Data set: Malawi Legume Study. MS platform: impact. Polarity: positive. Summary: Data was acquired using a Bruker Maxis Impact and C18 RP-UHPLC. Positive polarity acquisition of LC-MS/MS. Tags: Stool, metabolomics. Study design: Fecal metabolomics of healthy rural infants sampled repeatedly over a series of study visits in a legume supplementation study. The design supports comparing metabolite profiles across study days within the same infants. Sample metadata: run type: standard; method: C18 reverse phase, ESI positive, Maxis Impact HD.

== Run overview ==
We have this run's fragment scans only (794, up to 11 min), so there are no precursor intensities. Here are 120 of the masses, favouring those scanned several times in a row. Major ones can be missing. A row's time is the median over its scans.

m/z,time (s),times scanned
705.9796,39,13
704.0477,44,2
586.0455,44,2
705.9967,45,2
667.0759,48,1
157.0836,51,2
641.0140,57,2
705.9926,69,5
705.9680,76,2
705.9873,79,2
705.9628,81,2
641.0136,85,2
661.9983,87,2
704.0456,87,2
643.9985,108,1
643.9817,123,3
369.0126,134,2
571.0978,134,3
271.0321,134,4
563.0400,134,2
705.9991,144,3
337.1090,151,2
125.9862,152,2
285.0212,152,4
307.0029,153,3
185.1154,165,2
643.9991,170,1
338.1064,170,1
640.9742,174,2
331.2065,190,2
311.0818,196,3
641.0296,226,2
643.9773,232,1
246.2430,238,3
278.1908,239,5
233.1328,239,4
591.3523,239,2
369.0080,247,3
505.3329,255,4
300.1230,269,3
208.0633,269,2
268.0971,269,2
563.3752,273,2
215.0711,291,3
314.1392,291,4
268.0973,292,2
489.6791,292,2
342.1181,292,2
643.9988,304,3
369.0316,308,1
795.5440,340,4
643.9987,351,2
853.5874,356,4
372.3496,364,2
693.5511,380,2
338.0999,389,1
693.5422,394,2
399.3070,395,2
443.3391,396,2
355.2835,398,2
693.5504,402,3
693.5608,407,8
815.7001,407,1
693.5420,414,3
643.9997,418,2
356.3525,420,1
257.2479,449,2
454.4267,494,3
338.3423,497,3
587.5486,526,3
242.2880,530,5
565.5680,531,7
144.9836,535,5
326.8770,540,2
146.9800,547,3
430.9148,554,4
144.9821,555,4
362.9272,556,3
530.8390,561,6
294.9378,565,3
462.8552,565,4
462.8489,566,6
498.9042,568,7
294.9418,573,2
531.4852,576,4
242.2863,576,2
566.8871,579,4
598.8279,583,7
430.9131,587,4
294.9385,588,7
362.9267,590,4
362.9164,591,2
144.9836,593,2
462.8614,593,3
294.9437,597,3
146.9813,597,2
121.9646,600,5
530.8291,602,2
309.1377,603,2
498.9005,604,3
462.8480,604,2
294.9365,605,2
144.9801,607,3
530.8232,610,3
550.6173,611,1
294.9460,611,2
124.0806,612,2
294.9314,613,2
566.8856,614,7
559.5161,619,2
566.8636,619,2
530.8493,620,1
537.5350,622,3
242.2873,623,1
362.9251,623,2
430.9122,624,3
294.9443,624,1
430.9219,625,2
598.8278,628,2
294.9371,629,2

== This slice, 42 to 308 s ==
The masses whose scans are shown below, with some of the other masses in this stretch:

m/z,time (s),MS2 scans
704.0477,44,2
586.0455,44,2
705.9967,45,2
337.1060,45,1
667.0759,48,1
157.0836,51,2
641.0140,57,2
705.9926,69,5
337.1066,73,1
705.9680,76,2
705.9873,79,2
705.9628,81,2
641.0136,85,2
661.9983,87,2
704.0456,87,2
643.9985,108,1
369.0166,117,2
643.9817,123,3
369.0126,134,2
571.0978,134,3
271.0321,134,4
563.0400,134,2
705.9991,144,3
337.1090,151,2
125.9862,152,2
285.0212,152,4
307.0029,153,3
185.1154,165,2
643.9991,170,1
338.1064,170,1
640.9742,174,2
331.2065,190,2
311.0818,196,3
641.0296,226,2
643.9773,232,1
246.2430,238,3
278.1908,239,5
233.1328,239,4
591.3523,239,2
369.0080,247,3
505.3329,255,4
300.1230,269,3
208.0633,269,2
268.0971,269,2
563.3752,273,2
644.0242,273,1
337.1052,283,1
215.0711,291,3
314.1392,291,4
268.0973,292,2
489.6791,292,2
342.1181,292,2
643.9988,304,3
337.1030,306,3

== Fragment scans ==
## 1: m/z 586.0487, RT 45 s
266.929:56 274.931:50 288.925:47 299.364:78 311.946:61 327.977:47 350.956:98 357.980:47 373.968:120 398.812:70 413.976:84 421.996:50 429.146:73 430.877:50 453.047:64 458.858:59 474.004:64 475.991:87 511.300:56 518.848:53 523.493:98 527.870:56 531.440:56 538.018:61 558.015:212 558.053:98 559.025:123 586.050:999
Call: Mass differences fit CO to 558.053, C2H4 to 558.015.

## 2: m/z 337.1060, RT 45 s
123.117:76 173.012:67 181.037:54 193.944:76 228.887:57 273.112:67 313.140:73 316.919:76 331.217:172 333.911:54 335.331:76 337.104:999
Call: Tentative composition C18H18NaO5+. This ion alone may not settle the call.

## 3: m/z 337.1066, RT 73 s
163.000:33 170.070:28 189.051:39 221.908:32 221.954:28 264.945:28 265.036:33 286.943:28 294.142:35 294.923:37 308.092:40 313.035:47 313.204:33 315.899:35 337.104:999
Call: Tentative composition C18H18NaO5+. This ion alone may not settle the call.

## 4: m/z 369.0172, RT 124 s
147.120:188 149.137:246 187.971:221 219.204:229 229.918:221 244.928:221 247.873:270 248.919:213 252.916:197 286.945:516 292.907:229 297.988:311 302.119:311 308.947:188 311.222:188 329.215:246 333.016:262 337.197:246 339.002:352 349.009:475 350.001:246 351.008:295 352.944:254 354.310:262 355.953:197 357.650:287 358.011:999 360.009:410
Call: Mass differences fit H2O to 351.008, HF to 349.009.

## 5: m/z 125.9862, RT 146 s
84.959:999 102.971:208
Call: Probably not a sample metabolite as such: calcium adduct ion, CaC3H4NO2+. Confidence 0.65.

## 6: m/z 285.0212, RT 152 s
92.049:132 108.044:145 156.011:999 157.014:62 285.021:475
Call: Neutral formula C10H9ClN4O2S ([M+H]+); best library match Sulfachloropyridazine, SMILES Nc1ccc(S(=O)(=O)Nc2ccc(Cl)nn2)cc1. The spectrum does not separate it from Sulfaclozine (Nc1ccc(S(=O)(=O)Nc2cncc(Cl)n2)cc1).

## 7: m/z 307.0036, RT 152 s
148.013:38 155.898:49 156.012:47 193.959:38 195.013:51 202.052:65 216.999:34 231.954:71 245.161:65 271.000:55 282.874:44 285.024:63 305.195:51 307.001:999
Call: Comes out with scan 6, and the two masses fit one molecule, C10H9ClN4O2S, as [M+H]+ there and [M+Na]+ here. So this ion is probably C10H9ClN4NaO2S+.

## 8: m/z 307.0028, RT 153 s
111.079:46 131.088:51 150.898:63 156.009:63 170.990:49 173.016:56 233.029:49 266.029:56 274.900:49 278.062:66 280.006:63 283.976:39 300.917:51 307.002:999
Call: Elutes with scan 6, and the two masses fit one molecule, C10H9ClN4O2S, as [M+H]+ there and [M+Na]+ here. So this ion is probably C10H9ClN4NaO2S+.

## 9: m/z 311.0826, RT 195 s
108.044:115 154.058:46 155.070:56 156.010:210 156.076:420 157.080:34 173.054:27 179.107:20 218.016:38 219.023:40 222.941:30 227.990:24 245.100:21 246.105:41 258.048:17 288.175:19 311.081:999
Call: Likely Sulfadimethoxine, COc1cc(NS(=O)(=O)c2ccc(N)cc2)nc(OC)n1 (C12H14N4O4S, [M+H]+). Confidence 0.73. Class: Benzene and substituted derivatives.
Structure candidates for C12H14N4O4S [M+H]+, most likely first: Sulfadimethoxine, COc1cc(NS(=O)(=O)c2ccc(N)cc2)nc(OC)n1: 0.73; sulphamoprine, COc1cc(OC)nc(NS(=O)(=O)c2ccc(N)cc2)n1: 0.09; Sulfadoxine, COc1ncnc(NS(=O)(=O)c2ccc(N)cc2)c1OC: 0.05; other: 0.13

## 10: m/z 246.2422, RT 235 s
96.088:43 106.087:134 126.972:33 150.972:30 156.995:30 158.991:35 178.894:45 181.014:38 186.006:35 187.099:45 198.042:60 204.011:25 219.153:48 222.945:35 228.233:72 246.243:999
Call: Composition C14H32NO2+; not identified further.

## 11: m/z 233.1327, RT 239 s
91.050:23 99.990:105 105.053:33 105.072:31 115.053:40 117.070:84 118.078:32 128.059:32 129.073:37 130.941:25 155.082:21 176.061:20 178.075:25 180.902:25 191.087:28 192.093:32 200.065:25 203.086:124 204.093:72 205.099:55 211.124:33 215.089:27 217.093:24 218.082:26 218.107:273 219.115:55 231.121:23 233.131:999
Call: Mass differences fit C3H6 to 191.087. Assigned ions: 203.086 C16H11+, 191.087 C15H11+, 117.070 C9H9+. Tentative composition C18H17+.

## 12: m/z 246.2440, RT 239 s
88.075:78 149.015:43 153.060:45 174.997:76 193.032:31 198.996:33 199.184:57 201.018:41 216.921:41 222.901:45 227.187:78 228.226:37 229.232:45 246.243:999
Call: Tentative composition C14H32NO2+. This scan alone may not settle the call.

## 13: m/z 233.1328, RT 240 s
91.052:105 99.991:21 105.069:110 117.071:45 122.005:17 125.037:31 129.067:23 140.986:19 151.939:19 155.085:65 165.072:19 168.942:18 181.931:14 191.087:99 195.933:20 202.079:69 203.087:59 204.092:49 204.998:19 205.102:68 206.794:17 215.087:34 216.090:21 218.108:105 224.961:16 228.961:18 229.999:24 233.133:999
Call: Mass differences fit C2H4 to 205.102, C3H6 to 191.087, C6H6 to 155.085. Composition C18H17+; not identified further. This scan alone may not settle the call.

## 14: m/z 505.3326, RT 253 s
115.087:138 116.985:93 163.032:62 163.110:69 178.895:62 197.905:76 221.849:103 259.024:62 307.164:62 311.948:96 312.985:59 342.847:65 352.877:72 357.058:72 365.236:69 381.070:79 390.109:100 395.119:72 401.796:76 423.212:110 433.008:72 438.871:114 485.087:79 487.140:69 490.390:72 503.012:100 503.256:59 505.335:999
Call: Tentative composition C24H50NaO9+. This ion alone may not settle the call.

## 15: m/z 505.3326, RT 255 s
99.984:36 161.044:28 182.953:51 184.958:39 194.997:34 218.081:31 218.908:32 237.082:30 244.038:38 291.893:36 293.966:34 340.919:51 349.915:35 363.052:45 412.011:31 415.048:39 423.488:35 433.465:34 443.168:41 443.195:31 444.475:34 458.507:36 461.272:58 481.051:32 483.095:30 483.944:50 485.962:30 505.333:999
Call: Tentative composition C24H50NaO9+. This ion alone may not settle the call.

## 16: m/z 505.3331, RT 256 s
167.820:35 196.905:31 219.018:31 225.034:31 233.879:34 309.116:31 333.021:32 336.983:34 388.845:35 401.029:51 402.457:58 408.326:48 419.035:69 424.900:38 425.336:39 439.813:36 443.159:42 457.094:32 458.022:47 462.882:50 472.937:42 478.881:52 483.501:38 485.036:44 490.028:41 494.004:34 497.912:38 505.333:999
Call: Composition C24H50NaO9+; not identified further. This ion alone may not settle the call.

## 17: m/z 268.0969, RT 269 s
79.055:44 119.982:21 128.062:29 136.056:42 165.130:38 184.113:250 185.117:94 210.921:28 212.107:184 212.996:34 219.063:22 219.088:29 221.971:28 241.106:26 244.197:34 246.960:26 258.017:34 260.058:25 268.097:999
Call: Tentative composition C16H14NO3+. Confidence 0.89.

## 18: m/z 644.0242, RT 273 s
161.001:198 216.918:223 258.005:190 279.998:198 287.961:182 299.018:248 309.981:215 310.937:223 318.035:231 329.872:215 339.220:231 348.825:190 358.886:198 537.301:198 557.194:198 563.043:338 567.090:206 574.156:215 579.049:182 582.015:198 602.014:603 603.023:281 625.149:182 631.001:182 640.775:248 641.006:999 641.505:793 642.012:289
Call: Mass differences fit C2H2O to 602.014.

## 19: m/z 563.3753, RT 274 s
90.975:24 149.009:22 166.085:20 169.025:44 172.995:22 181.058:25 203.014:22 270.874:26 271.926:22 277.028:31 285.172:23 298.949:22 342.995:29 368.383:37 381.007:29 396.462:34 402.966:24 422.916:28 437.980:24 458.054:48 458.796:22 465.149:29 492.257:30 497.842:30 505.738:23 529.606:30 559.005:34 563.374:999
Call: Tentative composition C27H56NaO10+. This ion alone may not settle the call.

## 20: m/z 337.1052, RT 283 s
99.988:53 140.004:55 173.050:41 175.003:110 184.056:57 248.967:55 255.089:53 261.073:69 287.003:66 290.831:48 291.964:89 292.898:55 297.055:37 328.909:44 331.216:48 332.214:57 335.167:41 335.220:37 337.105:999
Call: Tentative composition C18H18NaO5+. This ion alone may not settle the call.

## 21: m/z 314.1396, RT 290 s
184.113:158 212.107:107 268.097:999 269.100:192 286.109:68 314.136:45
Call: Mass differences fit C2H6O to 268.097. Fragment formulas: 286.109 C16H16NO4+, 268.097 C16H14NO3+, 212.107 C14H14NO+, 184.113 C13H14N+. Likely Coumarin 314, CCOC(=O)c1cc2cc3c4c(c2oc1=O)CCCN4CCC3 (C18H19NO4, [M+H]+). Confidence 0.89.
Structure candidates for C18H19NO4 [M+H]+, most likely first: Coumarin 314, CCOC(=O)c1cc2cc3c4c(c2oc1=O)CCCN4CCC3: 0.89; other: 0.11

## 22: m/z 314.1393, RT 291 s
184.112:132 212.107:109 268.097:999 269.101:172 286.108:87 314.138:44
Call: Mass differences fit C2H6O to 268.097. Assigned ions: 286.108 C16H16NO4+, 268.097 C16H14NO3+, 212.107 C14H14NO+, 184.112 C13H14N+. Likely Coumarin 314, CCOC(=O)c1cc2cc3c4c(c2oc1=O)CCCN4CCC3 (C18H19NO4, [M+H]+). Confidence 0.89.
Structure candidates for C18H19NO4 [M+H]+, most likely first: Coumarin 314, CCOC(=O)c1cc2cc3c4c(c2oc1=O)CCCN4CCC3: 0.89; other: 0.11

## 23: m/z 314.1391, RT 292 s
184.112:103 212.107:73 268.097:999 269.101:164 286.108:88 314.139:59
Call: Mass differences fit C2H6O to 268.097. Likely Coumarin 314, CCOC(=O)c1cc2cc3c4c(c2oc1=O)CCCN4CCC3 (C18H19NO4, [M+H]+). Confidence 0.90. Class: Coumarins and derivatives.
Structure candidates for C18H19NO4 [M+H]+, most likely first: Coumarin 314, CCOC(=O)c1cc2cc3c4c(c2oc1=O)CCCN4CCC3: 0.90; other: 0.10

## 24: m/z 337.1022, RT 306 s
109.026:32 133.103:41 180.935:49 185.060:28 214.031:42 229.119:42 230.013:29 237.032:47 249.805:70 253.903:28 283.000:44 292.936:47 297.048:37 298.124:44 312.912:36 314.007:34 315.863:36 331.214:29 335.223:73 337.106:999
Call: Composition C18H18NaO5+; not identified further. This ion alone may not settle the call.

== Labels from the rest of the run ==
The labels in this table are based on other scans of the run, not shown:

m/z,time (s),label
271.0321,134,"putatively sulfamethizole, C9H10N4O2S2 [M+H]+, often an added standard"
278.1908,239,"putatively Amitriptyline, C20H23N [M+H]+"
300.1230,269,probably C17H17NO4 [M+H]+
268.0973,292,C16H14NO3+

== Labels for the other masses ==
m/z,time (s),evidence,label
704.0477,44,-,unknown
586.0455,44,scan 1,unknown
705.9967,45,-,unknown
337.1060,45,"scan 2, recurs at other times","tentatively C18H18NaO5+ (perhaps background, or a peak's tail)"
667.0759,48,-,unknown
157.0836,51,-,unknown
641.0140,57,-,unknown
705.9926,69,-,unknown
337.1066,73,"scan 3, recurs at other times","tentatively C18H18NaO5+ (perhaps background, or a peak's tail)"
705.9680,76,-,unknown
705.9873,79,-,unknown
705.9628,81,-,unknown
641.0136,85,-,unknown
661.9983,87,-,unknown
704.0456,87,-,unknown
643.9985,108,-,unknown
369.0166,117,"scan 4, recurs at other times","unknown (perhaps background, or a peak's tail)"
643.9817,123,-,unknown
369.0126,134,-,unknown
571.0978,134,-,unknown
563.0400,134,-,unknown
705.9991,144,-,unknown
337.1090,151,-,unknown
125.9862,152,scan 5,probably a calcium adduct ion
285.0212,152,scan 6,"putatively Sulfachloropyridazine or an isomer, C10H9ClN4O2S [M+H]+, often an added standard"
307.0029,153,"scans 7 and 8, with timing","probably [M+Na]+ of the molecule that gives 285.0212 (putatively Sulfachloropyridazine or an isomer), often an added standard"
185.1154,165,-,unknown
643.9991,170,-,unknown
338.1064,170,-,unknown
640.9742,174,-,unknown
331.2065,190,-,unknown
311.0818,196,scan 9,"likely Sulfadimethoxine, C12H14N4O4S [M+H]+, often an added standard"
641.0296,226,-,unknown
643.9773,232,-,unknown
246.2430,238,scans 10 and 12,probably C14H32NO2+
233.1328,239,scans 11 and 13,tentatively C18H17+
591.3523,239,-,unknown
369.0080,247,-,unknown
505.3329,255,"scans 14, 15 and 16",tentatively C24H50NaO9+
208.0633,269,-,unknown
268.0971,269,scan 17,tentatively C16H14NO3+
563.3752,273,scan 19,tentatively C27H56NaO10+
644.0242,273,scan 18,unknown
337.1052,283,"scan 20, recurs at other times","tentatively C18H18NaO5+ (perhaps background, or a peak's tail)"
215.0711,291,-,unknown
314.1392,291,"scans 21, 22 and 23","likely Coumarin 314, C18H19NO4 [M+H]+, usually a lab contaminant"
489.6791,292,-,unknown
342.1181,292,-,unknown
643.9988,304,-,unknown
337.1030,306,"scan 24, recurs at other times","probably C18H18NaO5+ (perhaps background, or a peak's tail)"

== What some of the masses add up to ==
- At 152 s, 2 masses probably come from one molecule, putatively Sulfachloropyridazine or an isomer (C10H9ClN4O2S), often an added standard: 285.0212 [M+H]+ and 307.0029 [M+Na]+.